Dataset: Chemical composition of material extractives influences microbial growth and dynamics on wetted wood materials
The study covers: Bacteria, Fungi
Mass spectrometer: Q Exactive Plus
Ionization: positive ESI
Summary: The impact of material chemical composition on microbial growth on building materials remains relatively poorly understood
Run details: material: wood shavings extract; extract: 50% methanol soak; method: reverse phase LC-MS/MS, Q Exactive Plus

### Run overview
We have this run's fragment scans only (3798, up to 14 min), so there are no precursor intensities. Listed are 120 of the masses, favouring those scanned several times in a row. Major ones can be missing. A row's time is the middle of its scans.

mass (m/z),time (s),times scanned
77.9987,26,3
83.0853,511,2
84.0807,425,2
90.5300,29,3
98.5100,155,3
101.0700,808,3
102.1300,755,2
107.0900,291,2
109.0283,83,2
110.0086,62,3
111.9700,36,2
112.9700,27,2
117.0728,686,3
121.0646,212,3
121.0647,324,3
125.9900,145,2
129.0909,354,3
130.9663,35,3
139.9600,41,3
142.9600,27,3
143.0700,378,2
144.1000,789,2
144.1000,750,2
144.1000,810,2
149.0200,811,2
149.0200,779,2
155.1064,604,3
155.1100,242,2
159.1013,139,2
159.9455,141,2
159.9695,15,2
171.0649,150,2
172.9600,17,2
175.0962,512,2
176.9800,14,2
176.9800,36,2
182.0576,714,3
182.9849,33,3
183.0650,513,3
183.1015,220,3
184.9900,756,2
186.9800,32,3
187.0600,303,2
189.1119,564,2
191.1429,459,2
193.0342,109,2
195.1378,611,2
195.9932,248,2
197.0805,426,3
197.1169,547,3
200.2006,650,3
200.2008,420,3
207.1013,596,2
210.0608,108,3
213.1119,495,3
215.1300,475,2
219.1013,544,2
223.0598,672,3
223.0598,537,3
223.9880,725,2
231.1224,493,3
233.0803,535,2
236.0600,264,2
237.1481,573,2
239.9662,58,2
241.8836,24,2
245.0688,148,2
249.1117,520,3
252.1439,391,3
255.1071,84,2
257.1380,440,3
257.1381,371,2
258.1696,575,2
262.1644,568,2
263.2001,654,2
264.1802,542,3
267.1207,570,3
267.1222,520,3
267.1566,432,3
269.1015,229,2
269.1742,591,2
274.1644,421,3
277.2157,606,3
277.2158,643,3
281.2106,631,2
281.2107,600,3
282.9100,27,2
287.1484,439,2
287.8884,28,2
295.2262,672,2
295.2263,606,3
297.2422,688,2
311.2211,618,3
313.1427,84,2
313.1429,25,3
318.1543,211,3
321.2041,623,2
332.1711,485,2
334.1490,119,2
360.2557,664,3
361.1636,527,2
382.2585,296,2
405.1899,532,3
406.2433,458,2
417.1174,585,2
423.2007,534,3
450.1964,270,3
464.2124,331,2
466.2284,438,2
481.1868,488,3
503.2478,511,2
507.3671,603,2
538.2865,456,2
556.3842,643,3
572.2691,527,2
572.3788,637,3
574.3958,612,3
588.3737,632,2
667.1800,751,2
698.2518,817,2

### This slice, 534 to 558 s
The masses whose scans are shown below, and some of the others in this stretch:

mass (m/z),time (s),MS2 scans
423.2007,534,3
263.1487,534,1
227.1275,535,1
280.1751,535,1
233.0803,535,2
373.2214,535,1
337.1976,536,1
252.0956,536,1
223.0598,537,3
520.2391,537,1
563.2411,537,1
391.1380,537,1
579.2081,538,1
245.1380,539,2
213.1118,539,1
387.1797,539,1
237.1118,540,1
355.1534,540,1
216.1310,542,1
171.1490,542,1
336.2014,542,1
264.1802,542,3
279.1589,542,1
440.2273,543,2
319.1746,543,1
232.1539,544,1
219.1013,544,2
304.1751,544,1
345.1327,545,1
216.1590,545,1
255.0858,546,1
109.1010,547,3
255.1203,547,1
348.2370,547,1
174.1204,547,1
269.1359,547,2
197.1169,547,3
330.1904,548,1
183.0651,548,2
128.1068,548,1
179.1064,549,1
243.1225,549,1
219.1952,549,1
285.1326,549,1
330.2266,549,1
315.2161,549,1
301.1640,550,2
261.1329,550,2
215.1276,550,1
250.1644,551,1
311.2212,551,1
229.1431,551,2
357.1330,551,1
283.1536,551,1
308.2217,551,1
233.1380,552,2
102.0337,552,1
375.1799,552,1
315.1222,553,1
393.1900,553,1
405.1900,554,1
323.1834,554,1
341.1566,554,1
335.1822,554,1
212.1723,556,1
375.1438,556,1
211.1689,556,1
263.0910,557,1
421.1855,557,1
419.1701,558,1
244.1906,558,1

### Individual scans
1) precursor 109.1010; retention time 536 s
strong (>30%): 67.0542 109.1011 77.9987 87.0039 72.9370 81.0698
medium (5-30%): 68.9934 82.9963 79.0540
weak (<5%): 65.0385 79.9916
Ion formula C8H13+; adduct and structure open. May be an in-source fragment.

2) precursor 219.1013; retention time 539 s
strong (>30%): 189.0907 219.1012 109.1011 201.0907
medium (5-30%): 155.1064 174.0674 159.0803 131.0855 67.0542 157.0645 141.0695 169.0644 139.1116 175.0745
Ion formula C13H15O3+; adduct and structure open.
Assigned peaks:
67.0542 = C5H7+
131.0855 = C10H11+
141.0695 = C11H9+
157.0645 = C11H9O+
159.0803 = C11H11O+
169.0644 = C12H9O+
174.0674 = C11H10O2+•
175.0745 = C11H11O2+
189.0907 = C12H13O2+
201.0907 = C13H13O2+
219.1012 = C13H15O3+ precursor

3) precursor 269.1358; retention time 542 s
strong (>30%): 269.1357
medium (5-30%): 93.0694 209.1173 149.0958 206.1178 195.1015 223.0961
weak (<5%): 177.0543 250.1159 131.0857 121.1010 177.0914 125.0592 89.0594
A weak lead: MG 9:1;O, C12H22O5, [M+Na]+. Another ion of the same compound would help confirm this.
Assigned peaks:
89.0594 = C4H9O2+
93.0694 = C7H9+
121.1010 = C9H13+
125.0592 = C7H9O2+
131.0857 = C10H11+
149.0958 = C10H13O+
177.0914 = C11H13O2+
195.1015 = C11H15O3+
209.1173 = C12H17O3+
269.1357 = C12H22NaO5+ precursor

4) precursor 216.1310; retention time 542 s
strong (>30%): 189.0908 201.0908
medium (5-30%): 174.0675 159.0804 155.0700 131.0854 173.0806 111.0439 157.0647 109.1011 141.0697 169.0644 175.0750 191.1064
Formula: undetermined. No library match.

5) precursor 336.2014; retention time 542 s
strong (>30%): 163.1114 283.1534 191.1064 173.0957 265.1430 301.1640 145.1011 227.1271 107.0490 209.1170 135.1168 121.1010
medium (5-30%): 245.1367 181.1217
Likely formula C15H26O7 ([M+NH4]+, ion C15H30NO7+).
Assigned peaks:
107.0490 = C7H7O+
121.1010 = C9H13+
135.1168 = C10H15+
145.1011 = C11H13+
163.1114 = C11H15O+
173.0957 = C12H13O+
181.1217 = C11H17O2+
191.1064 = C12H15O2+
209.1170 = C12H17O3+
227.1271 = C12H19O4+
245.1367 = C12H21O5+
265.1430 = C15H21O4+
283.1534 = C15H23O5+
301.1640 = C15H25O6+

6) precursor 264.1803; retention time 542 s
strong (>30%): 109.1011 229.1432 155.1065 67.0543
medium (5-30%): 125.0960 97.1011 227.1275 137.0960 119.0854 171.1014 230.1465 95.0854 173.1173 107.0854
Comes out with scan 3, and the two masses fit one molecule, C12H22O5, as [M+Na]+ there and [M+NH4]+ here. A weak lead: MG 9:1;O, C12H22O5, [M+NH4]+.
Assigned peaks:
67.0543 = C5H7+
95.0854 = C7H11+
97.1011 = C7H13+
107.0854 = C8H11+
109.1011 = C8H13+
119.0854 = C9H11+
125.0960 = C8H13O+
137.0960 = C9H13O+
155.1065 = C9H15O2+
171.1014 = C9H15O3+
173.1173 = C9H17O3+
229.1432 = C12H21O4+

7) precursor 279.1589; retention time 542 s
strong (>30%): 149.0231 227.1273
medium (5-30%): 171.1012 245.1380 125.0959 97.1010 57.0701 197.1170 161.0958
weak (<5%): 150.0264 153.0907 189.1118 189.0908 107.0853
Likely formula C16H22O4 ([M+H]+, ion C16H23O4+).
Assigned peaks:
57.0701 = C4H9+
97.1010 = C7H13+
125.0959 = C8H13O+
149.0231 = C8H5O3+
153.0907 = C9H13O2+
161.0958 = C11H13O+
171.1012 = C9H15O3+
189.1118 = C9H17O4+
197.1170 = C11H17O3+
227.1273 = C12H19O4+

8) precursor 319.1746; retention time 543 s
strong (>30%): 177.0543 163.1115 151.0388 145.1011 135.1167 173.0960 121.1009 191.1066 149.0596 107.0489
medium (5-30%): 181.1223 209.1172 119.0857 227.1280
Appears at about the same time as scan 5, and the two masses fit one molecule, C15H26O7, as [M+NH4]+ there and [M+H]+ here. The ion is then C15H27O7+.
Assigned peaks:
107.0489 = C7H7O+
119.0857 = C9H11+
121.1009 = C9H13+
135.1167 = C10H15+
145.1011 = C11H13+
149.0596 = C9H9O2+
151.0388 = C8H7O3+
163.1115 = C11H15O+
173.0960 = C12H13O+
181.1223 = C11H17O2+
191.1066 = C12H15O2+
209.1172 = C12H17O3+
227.1280 = C12H19O4+

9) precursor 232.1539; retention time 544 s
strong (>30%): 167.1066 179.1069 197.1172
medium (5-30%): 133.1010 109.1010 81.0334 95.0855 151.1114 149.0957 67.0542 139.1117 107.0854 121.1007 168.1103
Likely formula C11H18O4 ([M+NH4]+, ion C11H22NO4+).
Assigned peaks:
67.0542 = C5H7+
81.0334 = C5H5O+
95.0855 = C7H11+
107.0854 = C8H11+
109.1010 = C8H13+
121.1007 = C9H13+
133.1010 = C10H13+
139.1117 = C9H15O+
149.0957 = C10H13O+
151.1114 = C10H15O+
167.1066 = C10H15O2+
179.1069 = C11H15O2+
197.1172 = C11H17O3+

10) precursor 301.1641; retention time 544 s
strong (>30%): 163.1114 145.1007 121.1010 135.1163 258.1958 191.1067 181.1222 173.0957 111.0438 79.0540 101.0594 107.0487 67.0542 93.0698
Ion formula C15H25O6+; adduct and structure open.
Assigned peaks:
67.0542 = C5H7+
79.0540 = C6H7+
93.0698 = C7H9+
101.0594 = C5H9O2+
107.0487 = C7H7O+
111.0438 = C6H7O2+
121.1010 = C9H13+
135.1163 = C10H15+
145.1007 = C11H13+
163.1114 = C11H15O+
173.0957 = C12H13O+
181.1222 = C11H17O2+
191.1067 = C12H15O2+

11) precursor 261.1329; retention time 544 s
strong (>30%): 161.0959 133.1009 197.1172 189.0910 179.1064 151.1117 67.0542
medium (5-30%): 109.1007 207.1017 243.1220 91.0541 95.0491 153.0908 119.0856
Likely formula C12H20O6 ([M+H]+, ion C12H21O6+).
Chance of each structure for C12H20O6 [M+H]+:
7% O=C(O)CCCCCCCC(=O)CC(O)C(=O)O (in silico)
4% 8-[(2S,4S)-2,4-dihydroxy-3-oxooxolan-2-yl]octanoic acid, O=C(O)CCCCCCCC1(O)OCC(O)C1=O
89% none of these
Assigned peaks:
67.0542 = C5H7+
91.0541 = C7H7+
95.0491 = C6H7O+
109.1007 = C8H13+
119.0856 = C9H11+
133.1009 = C10H13+
151.1117 = C10H15O+
153.0908 = C9H13O2+
161.0959 = C11H13O+
179.1064 = C11H15O2+
189.0910 = C12H13O2+
197.1172 = C11H17O3+
207.1017 = C12H15O3+
243.1220 = C12H19O5+

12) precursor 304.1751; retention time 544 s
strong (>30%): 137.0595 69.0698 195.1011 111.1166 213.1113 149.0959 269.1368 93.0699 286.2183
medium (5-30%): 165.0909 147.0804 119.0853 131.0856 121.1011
Likely formula C14H22O6 ([M+NH4]+, ion C14H26NO6+).
Assigned peaks:
69.0698 = C5H9+
93.0699 = C7H9+
111.1166 = C8H15+
119.0853 = C9H11+
121.1011 = C9H13+
131.0856 = C10H11+
137.0595 = C8H9O2+
147.0804 = C10H11O+
149.0959 = C10H13O+
165.0909 = C10H13O2+
195.1011 = C11H15O3+
213.1113 = C11H17O4+
269.1368 = C14H21O5+

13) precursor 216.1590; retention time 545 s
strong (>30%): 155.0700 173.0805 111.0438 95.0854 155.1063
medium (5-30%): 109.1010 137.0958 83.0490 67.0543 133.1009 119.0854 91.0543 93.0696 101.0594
Tentative composition C11H22NO3+.
Assigned peaks:
67.0543 = C5H7+
83.0490 = C5H7O+
91.0543 = C7H7+
93.0696 = C7H9+
95.0854 = C7H11+
101.0594 = C5H9O2+
109.1010 = C8H13+
111.0438 = C6H7O2+
119.0854 = C9H11+
133.1009 = C10H13+
137.0958 = C9H13O+
155.1063 = C9H15O2+

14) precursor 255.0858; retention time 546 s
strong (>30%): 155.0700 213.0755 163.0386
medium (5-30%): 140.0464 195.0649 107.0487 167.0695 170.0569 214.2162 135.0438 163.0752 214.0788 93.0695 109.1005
Likely formula C12H14O6 ([M+H]+, ion C12H15O6+).
Chance of each structure for C12H14O6 [M+H]+:
35% [4-(2-hydroxyacetyl)-2,6-dimethoxyphenyl] acetate, COc1cc(C(=O)CO)cc(OC)c1OC(C)=O
3% COc1cc(C(=O)COC(C)=O)cc(OC)c1O (in silico)
62% none of these
Assigned peaks:
93.0695 = C7H9+
107.0487 = C7H7O+
109.1005 = C8H13+
135.0438 = C8H7O2+
140.0464 = C7H8O3+•
155.0700 = C8H11O3+
163.0386 = C9H7O3+
163.0752 = C10H11O2+
167.0695 = C9H11O3+
170.0569 = C8H10O4+•
195.0649 = C10H11O4+
213.0755 = C10H13O5+

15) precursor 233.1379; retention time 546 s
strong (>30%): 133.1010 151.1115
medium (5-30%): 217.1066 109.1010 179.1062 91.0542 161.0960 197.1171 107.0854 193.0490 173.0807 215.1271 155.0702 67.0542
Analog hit: Hydroxysebacic acid | O=C(O)CCCCCCC(O)CC(=O)O | [M+H]+ | delta +14.0157 | +CH2. That gives C11H20O5 ([M+H]+). The link is tentative.
Assigned peaks:
67.0542 = C5H7+
91.0542 = C7H7+
107.0854 = C8H11+
109.1010 = C8H13+
133.1010 = C10H13+
151.1115 = C10H15O+
161.0960 = C11H13O+
179.1062 = C11H15O2+
197.1171 = C11H17O3+
215.1271 = C11H19O4+

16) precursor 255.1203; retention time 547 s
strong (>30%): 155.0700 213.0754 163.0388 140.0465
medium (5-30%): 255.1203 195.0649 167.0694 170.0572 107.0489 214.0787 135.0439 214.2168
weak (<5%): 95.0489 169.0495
Comes out with scan 15, and together they fit one molecule, C11H20O5, as [M+H]+ there and [M+Na]+ here. That would make the ion C11H20NaO5+.

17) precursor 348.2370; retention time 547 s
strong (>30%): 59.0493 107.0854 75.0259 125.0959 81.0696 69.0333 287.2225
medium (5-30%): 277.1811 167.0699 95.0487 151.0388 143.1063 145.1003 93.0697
Tentative composition C17H34NO6+.
Assigned peaks:
59.0493 = C3H7O+
69.0333 = C4H5O+
81.0696 = C6H9+
93.0697 = C7H9+
95.0487 = C6H7O+
107.0854 = C8H11+
125.0959 = C8H13O+
143.1063 = C8H15O2+
145.1003 = C11H13+
151.0388 = C8H7O3+
167.0699 = C9H11O3+
287.2225 = C16H31O4+

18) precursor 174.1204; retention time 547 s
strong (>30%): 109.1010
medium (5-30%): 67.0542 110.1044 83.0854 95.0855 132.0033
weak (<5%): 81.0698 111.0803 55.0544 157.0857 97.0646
Formula: undetermined. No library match.

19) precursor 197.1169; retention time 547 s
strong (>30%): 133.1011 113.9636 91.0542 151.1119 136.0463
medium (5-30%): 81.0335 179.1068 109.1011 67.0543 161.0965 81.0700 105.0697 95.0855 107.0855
Appears at about the same time as scan 9, and together they fit one molecule, C11H18O4, as [M+NH4]+ there and [M+H-H2O]+ here. So this ion is probably C11H17O3+.
Chance of each structure for C11H16O3 [M+H]+:
13% Loliolide, CC1(C)CC(O)CC2(C)OC(=O)C=C12
4% 1-oxacyclododec-9-ene-2,12-dione, O=C1CC=CCCCCCCC(=O)O1
83% none of these
Assigned peaks:
67.0543 = C5H7+
81.0335 = C5H5O+
81.0700 = C6H9+
91.0542 = C7H7+
95.0855 = C7H11+
105.0697 = C8H9+
107.0855 = C8H11+
109.1011 = C8H13+
133.1011 = C10H13+
151.1119 = C10H15O+
161.0965 = C11H13O+
179.1068 = C11H15O2+

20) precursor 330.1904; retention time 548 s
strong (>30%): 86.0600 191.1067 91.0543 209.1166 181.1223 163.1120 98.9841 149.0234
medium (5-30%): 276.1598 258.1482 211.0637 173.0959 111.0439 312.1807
Likely formula C16H27NO6 ([M+H]+, ion C16H28NO6+).
Assigned peaks:
86.0600 = C4H8NO+
91.0543 = C7H7+
111.0439 = C6H7O2+
149.0234 = C8H5O3+
163.1120 = C11H15O+
173.0959 = C12H13O+
181.1223 = C11H17O2+
209.1166 = C12H17O3+
258.1482 = C16H20NO2+
276.1598 = C16H22NO3+
312.1807 = C16H26NO5+

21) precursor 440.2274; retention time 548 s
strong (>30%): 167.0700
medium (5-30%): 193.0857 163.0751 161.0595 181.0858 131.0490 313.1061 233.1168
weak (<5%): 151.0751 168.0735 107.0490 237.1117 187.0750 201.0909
Tentatively 5,5'-Dimethoxysecoisolariciresinol, COc1cc(CC(CO)C(CO)Cc2cc(OC)c(O)c(OC)c2)cc(OC)c1O (C22H30O8, [M+NH4]+).
Chance of each structure for C22H30O8 [M+NH4]+:
54% 5,5'-Dimethoxysecoisolariciresinol, COc1cc(CC(CO)C(CO)Cc2cc(OC)c(O)c(OC)c2)cc(OC)c1O
46% none of these
Assigned peaks:
131.0490 = C9H7O+
151.0751 = C9H11O2+
161.0595 = C10H9O2+
163.0751 = C10H11O2+
167.0700 = C9H11O3+
181.0858 = C10H13O3+
193.0857 = C11H13O3+
233.1168 = C14H17O3+

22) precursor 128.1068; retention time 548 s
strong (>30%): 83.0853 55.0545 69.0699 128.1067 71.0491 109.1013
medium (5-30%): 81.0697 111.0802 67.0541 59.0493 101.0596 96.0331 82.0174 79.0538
Ion formula C7H14NO+; adduct and structure open.
Assigned peaks:
55.0545 = C4H7+
59.0493 = C3H7O+
67.0541 = C5H7+
69.0699 = C5H9+
71.0491 = C4H7O+
79.0538 = C6H7+
81.0697 = C6H9+
83.0853 = C6H11+
111.0802 = C7H11O+
128.1067 = C7H14NO+ precursor

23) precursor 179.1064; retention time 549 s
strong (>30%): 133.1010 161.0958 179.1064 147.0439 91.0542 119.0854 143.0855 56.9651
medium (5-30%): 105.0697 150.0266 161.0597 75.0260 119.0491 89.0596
Ion formula C11H15O2+; adduct and structure open. May be an in-source fragment.
Assigned peaks:
91.0542 = C7H7+
105.0697 = C8H9+
119.0491 = C8H7O+
119.0854 = C9H11+
133.1010 = C10H13+
143.0855 = C11H11+
161.0958 = C11H13O+
179.1064 = C11H15O2+ precursor

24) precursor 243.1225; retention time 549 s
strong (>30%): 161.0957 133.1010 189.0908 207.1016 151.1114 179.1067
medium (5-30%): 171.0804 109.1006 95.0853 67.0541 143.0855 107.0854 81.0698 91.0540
Appears at about the same time as scan 11, and the two masses fit one molecule, C12H20O6, as [M+H]+ there and [M+H-H2O]+ here. From this scan alone: A weak lead: FA 12:3;O3, C12H18O5, [M+H]+.
Assigned peaks:
67.0541 = C5H7+
81.0698 = C6H9+
91.0540 = C7H7+
95.0853 = C7H11+
107.0854 = C8H11+
109.1006 = C8H13+
133.1010 = C10H13+
143.0855 = C11H11+
151.1114 = C10H15O+
161.0957 = C11H13O+
171.0804 = C12H11O+
179.1067 = C11H15O2+
189.0908 = C12H13O2+
207.1016 = C12H15O3+

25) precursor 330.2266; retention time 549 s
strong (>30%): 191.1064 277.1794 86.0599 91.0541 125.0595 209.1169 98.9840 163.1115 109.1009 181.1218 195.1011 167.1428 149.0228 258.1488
Fragments with one fitting formula: 167.1428 C11H19O+, 125.0595 C7H9O2+, 109.1009 C8H13+, 91.0541 C7H7+, 86.0599 C4H8NO+. Possible markers: 91.0541 (benzyl or tropylium). Tentative formulas, best first: C17H32NO5+, score 0.16. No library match.

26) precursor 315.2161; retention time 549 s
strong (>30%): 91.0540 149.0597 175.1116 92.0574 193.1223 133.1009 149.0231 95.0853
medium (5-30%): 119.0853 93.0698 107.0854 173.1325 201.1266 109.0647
Tentative composition C17H31O5+.
Assigned peaks:
91.0540 = C7H7+
93.0698 = C7H9+
95.0853 = C7H11+
107.0854 = C8H11+
109.0647 = C7H9O+
119.0853 = C9H11+
133.1009 = C10H13+
149.0597 = C9H9O2+
173.1325 = C13H17+
201.1266 = C14H17O+

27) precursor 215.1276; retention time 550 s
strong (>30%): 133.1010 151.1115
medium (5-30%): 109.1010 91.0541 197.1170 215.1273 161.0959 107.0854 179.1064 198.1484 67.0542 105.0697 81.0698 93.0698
Comes out with scan 15, and together they fit one molecule, C11H20O5, as [M+H]+ there and [M+H-H2O]+ here. So this ion is probably C11H19O4+.
Assigned peaks:
67.0542 = C5H7+
81.0698 = C6H9+
91.0541 = C7H7+
93.0698 = C7H9+
105.0697 = C8H9+
107.0854 = C8H11+
109.1010 = C8H13+
133.1010 = C10H13+
151.1115 = C10H15O+
161.0959 = C11H13O+
179.1064 = C11H15O2+
197.1170 = C11H17O3+
215.1273 = C11H19O4+ precursor

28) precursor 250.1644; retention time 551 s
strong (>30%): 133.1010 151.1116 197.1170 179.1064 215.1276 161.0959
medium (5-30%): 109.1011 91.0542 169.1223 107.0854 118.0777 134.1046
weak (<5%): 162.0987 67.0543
Comes out with scan 15, and together they fit one molecule, C11H20O5, as [M+H]+ there and [M+NH4]+ here. That would make the ion C11H24NO5+.
Assigned peaks:
91.0542 = C7H7+
107.0854 = C8H11+
109.1011 = C8H13+
133.1010 = C10H13+
151.1116 = C10H15O+
161.0959 = C11H13O+
169.1223 = C10H17O2+
179.1064 = C11H15O2+
197.1170 = C11H17O3+
215.1276 = C11H19O4+

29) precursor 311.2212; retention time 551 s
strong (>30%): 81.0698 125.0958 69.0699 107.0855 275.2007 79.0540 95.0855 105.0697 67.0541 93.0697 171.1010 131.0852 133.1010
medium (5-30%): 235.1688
Ion formula C18H31O4+; adduct and structure open.
Assigned peaks:
67.0541 = C5H7+
69.0699 = C5H9+
79.0540 = C6H7+
81.0698 = C6H9+
93.0697 = C7H9+
95.0855 = C7H11+
105.0697 = C8H9+
107.0855 = C8H11+
125.0958 = C8H13O+
131.0852 = C10H11+
133.1010 = C10H13+
171.1010 = C9H15O3+
235.1688 = C15H23O2+
275.2007 = C18H27O2+

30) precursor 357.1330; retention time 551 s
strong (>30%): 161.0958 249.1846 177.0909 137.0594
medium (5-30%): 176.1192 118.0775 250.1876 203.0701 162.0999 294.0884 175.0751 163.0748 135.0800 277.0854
Ion formula C20H21O6+; adduct and structure open.
Chance of each structure:
8% Pluviatilol, COc1cc(C2OCC3C(c4ccc5c(c4)OCO5)OCC23)ccc1O as [M+H]+
4% 6-hydroxypinoresinol, COc1cc(C2OCC3C2COC3(O)c2ccc(O)c(OC)c2)ccc1O as [M+H-H2O]+
4% Balanophonin, COc1cc(C2Oc3c(OC)cc(C=CC=O)cc3C2CO)ccc1O as [M+H]+
84% none of these
Assigned peaks:
118.0775 = C9H10+•
135.0800 = C9H11O+
137.0594 = C8H9O2+
161.0958 = C11H13O+
163.0748 = C10H11O2+
175.0751 = C11H11O2+
176.1192 = C12H16O+•
177.0909 = C11H13O2+
203.0701 = C12H11O3+
277.0854 = C18H13O3+
294.0884 = C18H14O4+•

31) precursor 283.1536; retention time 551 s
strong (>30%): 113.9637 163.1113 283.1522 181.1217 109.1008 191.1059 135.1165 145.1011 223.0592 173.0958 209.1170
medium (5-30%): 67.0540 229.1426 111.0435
Tentative composition C15H23O5+. Another ion of the same compound would help confirm this.
Assigned peaks:
67.0540 = C5H7+
109.1008 = C8H13+
111.0435 = C6H7O2+
135.1165 = C10H15+
145.1011 = C11H13+
163.1113 = C11H15O+
173.0958 = C12H13O+
181.1217 = C11H17O2+
191.1059 = C12H15O2+
209.1170 = C12H17O3+
229.1426 = C12H21O4+
283.1522 = C15H23O5+ precursor

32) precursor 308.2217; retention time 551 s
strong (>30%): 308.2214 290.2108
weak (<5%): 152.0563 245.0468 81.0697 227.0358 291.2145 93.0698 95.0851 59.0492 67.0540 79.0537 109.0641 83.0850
Likely formula C18H29NO3 ([M+H]+, ion C18H30NO3+).
Assigned peaks:
59.0492 = C3H7O+
67.0540 = C5H7+
81.0697 = C6H9+
93.0698 = C7H9+
95.0851 = C7H11+
290.2108 = C18H28NO2+
308.2214 = C18H30NO3+ precursor

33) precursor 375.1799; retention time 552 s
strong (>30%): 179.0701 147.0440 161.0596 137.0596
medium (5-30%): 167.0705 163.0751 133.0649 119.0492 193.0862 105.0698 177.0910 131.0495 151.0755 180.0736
Ion formula C21H27O6+; adduct and structure open.
Assigned peaks:
105.0698 = C8H9+
119.0492 = C8H7O+
131.0495 = C9H7O+
133.0649 = C9H9O+
137.0596 = C8H9O2+
147.0440 = C9H7O2+
151.0755 = C9H11O2+
161.0596 = C10H9O2+
163.0751 = C10H11O2+
167.0705 = C9H11O3+
177.0910 = C11H13O2+
179.0701 = C10H11O3+
193.0862 = C11H13O3+

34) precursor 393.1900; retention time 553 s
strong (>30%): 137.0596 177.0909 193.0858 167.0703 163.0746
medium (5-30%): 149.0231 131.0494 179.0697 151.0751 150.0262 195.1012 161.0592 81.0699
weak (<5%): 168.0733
Likely formula C21H28O7 ([M+H]+, ion C21H29O7+).
Assigned peaks:
81.0699 = C6H9+
131.0494 = C9H7O+
137.0596 = C8H9O2+
149.0231 = C8H5O3+
151.0751 = C9H11O2+
161.0592 = C10H9O2+
163.0746 = C10H11O2+
167.0703 = C9H11O3+
177.0909 = C11H13O2+
179.0697 = C10H11O3+
193.0858 = C11H13O3+
195.1012 = C11H15O3+

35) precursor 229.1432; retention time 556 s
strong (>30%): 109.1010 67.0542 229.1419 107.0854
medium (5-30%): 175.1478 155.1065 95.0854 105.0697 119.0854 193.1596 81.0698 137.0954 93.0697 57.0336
Likely formula C12H20O4 ([M+H]+, ion C12H21O4+).
Assigned peaks:
57.0336 = C3H5O+
67.0542 = C5H7+
81.0698 = C6H9+
93.0697 = C7H9+
95.0854 = C7H11+
105.0697 = C8H9+
107.0854 = C8H11+
109.1010 = C8H13+
119.0854 = C9H11+
137.0954 = C9H13O+
155.1065 = C9H15O2+
229.1419 = C12H21O4+ precursor

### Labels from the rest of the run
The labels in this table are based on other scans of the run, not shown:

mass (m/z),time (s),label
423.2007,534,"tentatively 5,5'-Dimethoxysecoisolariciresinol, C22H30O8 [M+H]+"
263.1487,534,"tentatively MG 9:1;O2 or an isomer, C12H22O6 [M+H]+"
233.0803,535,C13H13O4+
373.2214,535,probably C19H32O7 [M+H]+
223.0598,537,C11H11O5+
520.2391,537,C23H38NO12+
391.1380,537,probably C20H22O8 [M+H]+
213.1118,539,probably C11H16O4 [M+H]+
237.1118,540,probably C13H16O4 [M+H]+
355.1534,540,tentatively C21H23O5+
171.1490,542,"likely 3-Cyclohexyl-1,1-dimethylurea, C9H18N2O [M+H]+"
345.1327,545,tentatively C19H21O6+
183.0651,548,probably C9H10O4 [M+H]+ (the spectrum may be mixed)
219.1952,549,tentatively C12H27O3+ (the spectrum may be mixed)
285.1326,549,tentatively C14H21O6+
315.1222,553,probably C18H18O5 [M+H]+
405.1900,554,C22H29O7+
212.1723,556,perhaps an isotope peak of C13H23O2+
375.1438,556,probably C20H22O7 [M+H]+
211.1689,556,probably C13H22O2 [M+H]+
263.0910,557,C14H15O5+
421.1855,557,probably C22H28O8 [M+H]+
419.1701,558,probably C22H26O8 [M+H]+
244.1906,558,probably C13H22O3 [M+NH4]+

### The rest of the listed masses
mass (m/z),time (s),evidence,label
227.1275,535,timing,probably [M+H-2H2O]+ of the molecule that gives 263.1487 (tentatively MG 9:1;O2 or an isomer)
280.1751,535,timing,probably [M+NH4]+ of the molecule that gives 263.1487 (tentatively MG 9:1;O2 or an isomer)
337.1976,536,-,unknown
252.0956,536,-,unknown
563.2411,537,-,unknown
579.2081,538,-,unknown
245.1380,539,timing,probably [M+H-H2O]+ of the molecule that gives 263.1487 (tentatively MG 9:1;O2 or an isomer)
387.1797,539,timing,"probably [M+H-2H2O]+ of the molecule that gives 440.2273 (tentatively 5,5'-Dimethoxysecoisolariciresinol)"
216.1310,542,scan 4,unknown
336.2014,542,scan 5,probably C15H26O7 [M+NH4]+
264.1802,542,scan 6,"tentatively MG 9:1;O, C12H22O5 [M+NH4]+"
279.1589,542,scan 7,probably C16H22O4 [M+H]+
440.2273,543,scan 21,"tentatively 5,5'-Dimethoxysecoisolariciresinol, C22H30O8 [M+NH4]+"
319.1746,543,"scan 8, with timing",probably [M+H]+ of the molecule that gives 336.2014 (C15H26O7)
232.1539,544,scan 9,probably C11H18O4 [M+NH4]+
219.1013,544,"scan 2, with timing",probably [M+H-H2O]+ of the molecule that gives 237.1118 (C13H16O4)
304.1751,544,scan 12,probably C14H22O6 [M+NH4]+
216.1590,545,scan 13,tentatively C11H22NO3+
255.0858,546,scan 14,probably C12H14O6 [M+H]+
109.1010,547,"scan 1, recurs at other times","probably C8H13+ (perhaps background, or a peak's tail)"
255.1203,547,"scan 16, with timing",probably [M+Na]+ of the molecule that gives 233.1380 (C11H20O5)
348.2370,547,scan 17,tentatively C17H34NO6+
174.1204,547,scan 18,unknown
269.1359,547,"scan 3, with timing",probably [M+Na]+ of the molecule that gives 264.1802 (tentatively MG 9:1;O)
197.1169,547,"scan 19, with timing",probably [M+H-H2O]+ of the molecule that gives 232.1539 (C11H18O4)
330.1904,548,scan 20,probably C16H27NO6 [M+H]+
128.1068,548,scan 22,C7H14NO+
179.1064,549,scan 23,C11H15O2+
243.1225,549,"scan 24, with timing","tentatively FA 12:3;O3, C12H18O5 [M+H]+, though it may just be [M+H-H2O]+ of the molecule that gives 261.1329 (C12H20O6)"
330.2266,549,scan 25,unknown
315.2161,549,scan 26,tentatively C17H31O5+
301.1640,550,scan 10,C15H25O6+
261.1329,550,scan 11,probably C12H20O6 [M+H]+
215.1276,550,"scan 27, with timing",probably [M+H-H2O]+ of the molecule that gives 233.1380 (C11H20O5)
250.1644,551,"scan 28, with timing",probably [M+NH4]+ of the molecule that gives 233.1380 (C11H20O5)
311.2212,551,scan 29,C18H31O4+
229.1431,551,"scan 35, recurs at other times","probably C12H20O4 [M+H]+ (perhaps background, or a peak's tail)"
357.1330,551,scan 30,C20H21O6+
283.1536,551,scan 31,tentatively C15H23O5+
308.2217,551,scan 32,probably C18H29NO3 [M+H]+
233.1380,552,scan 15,probably C11H20O5 [M+H]+
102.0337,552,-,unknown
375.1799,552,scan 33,C21H27O6+
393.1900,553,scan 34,probably C21H28O7 [M+H]+
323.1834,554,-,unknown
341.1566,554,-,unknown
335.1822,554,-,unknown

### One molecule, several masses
- At 534 s, 4 masses probably come from one molecule, tentatively MG 9:1;O2 or an isomer (C12H22O6): 263.1487 [M+H]+, 280.1751 [M+NH4]+, 245.1380 [M+H-H2O]+ and 227.1275 [M+H-2H2O]+.
- At 540 s, 2 masses probably come from one molecule, C13H16O4: 237.1118 [M+H]+ and 219.1013 [M+H-H2O]+.
- At 542 s, 2 masses probably come from one molecule, C15H26O7: 336.2014 [M+NH4]+ and 319.1746 [M+H]+.
- At 542 s, 2 masses probably come from one molecule, tentatively MG 9:1;O (C12H22O5): 264.1802 [M+NH4]+ and 269.1359 [M+Na]+.
- At 543 s, 2 masses probably come from one molecule, tentatively 5,5'-Dimethoxysecoisolariciresinol (C22H30O8): 440.2273 [M+NH4]+ and 387.1797 [M+H-2H2O]+.
- At 544 s, 2 masses probably come from one molecule, C11H18O4: 232.1539 [M+NH4]+ and 197.1169 [M+H-H2O]+.
- At 552 s, 4 masses probably come from one molecule, C11H20O5: 233.1380 [M+H]+, 255.1203 [M+Na]+, 250.1644 [M+NH4]+ and 215.1276 [M+H-H2O]+.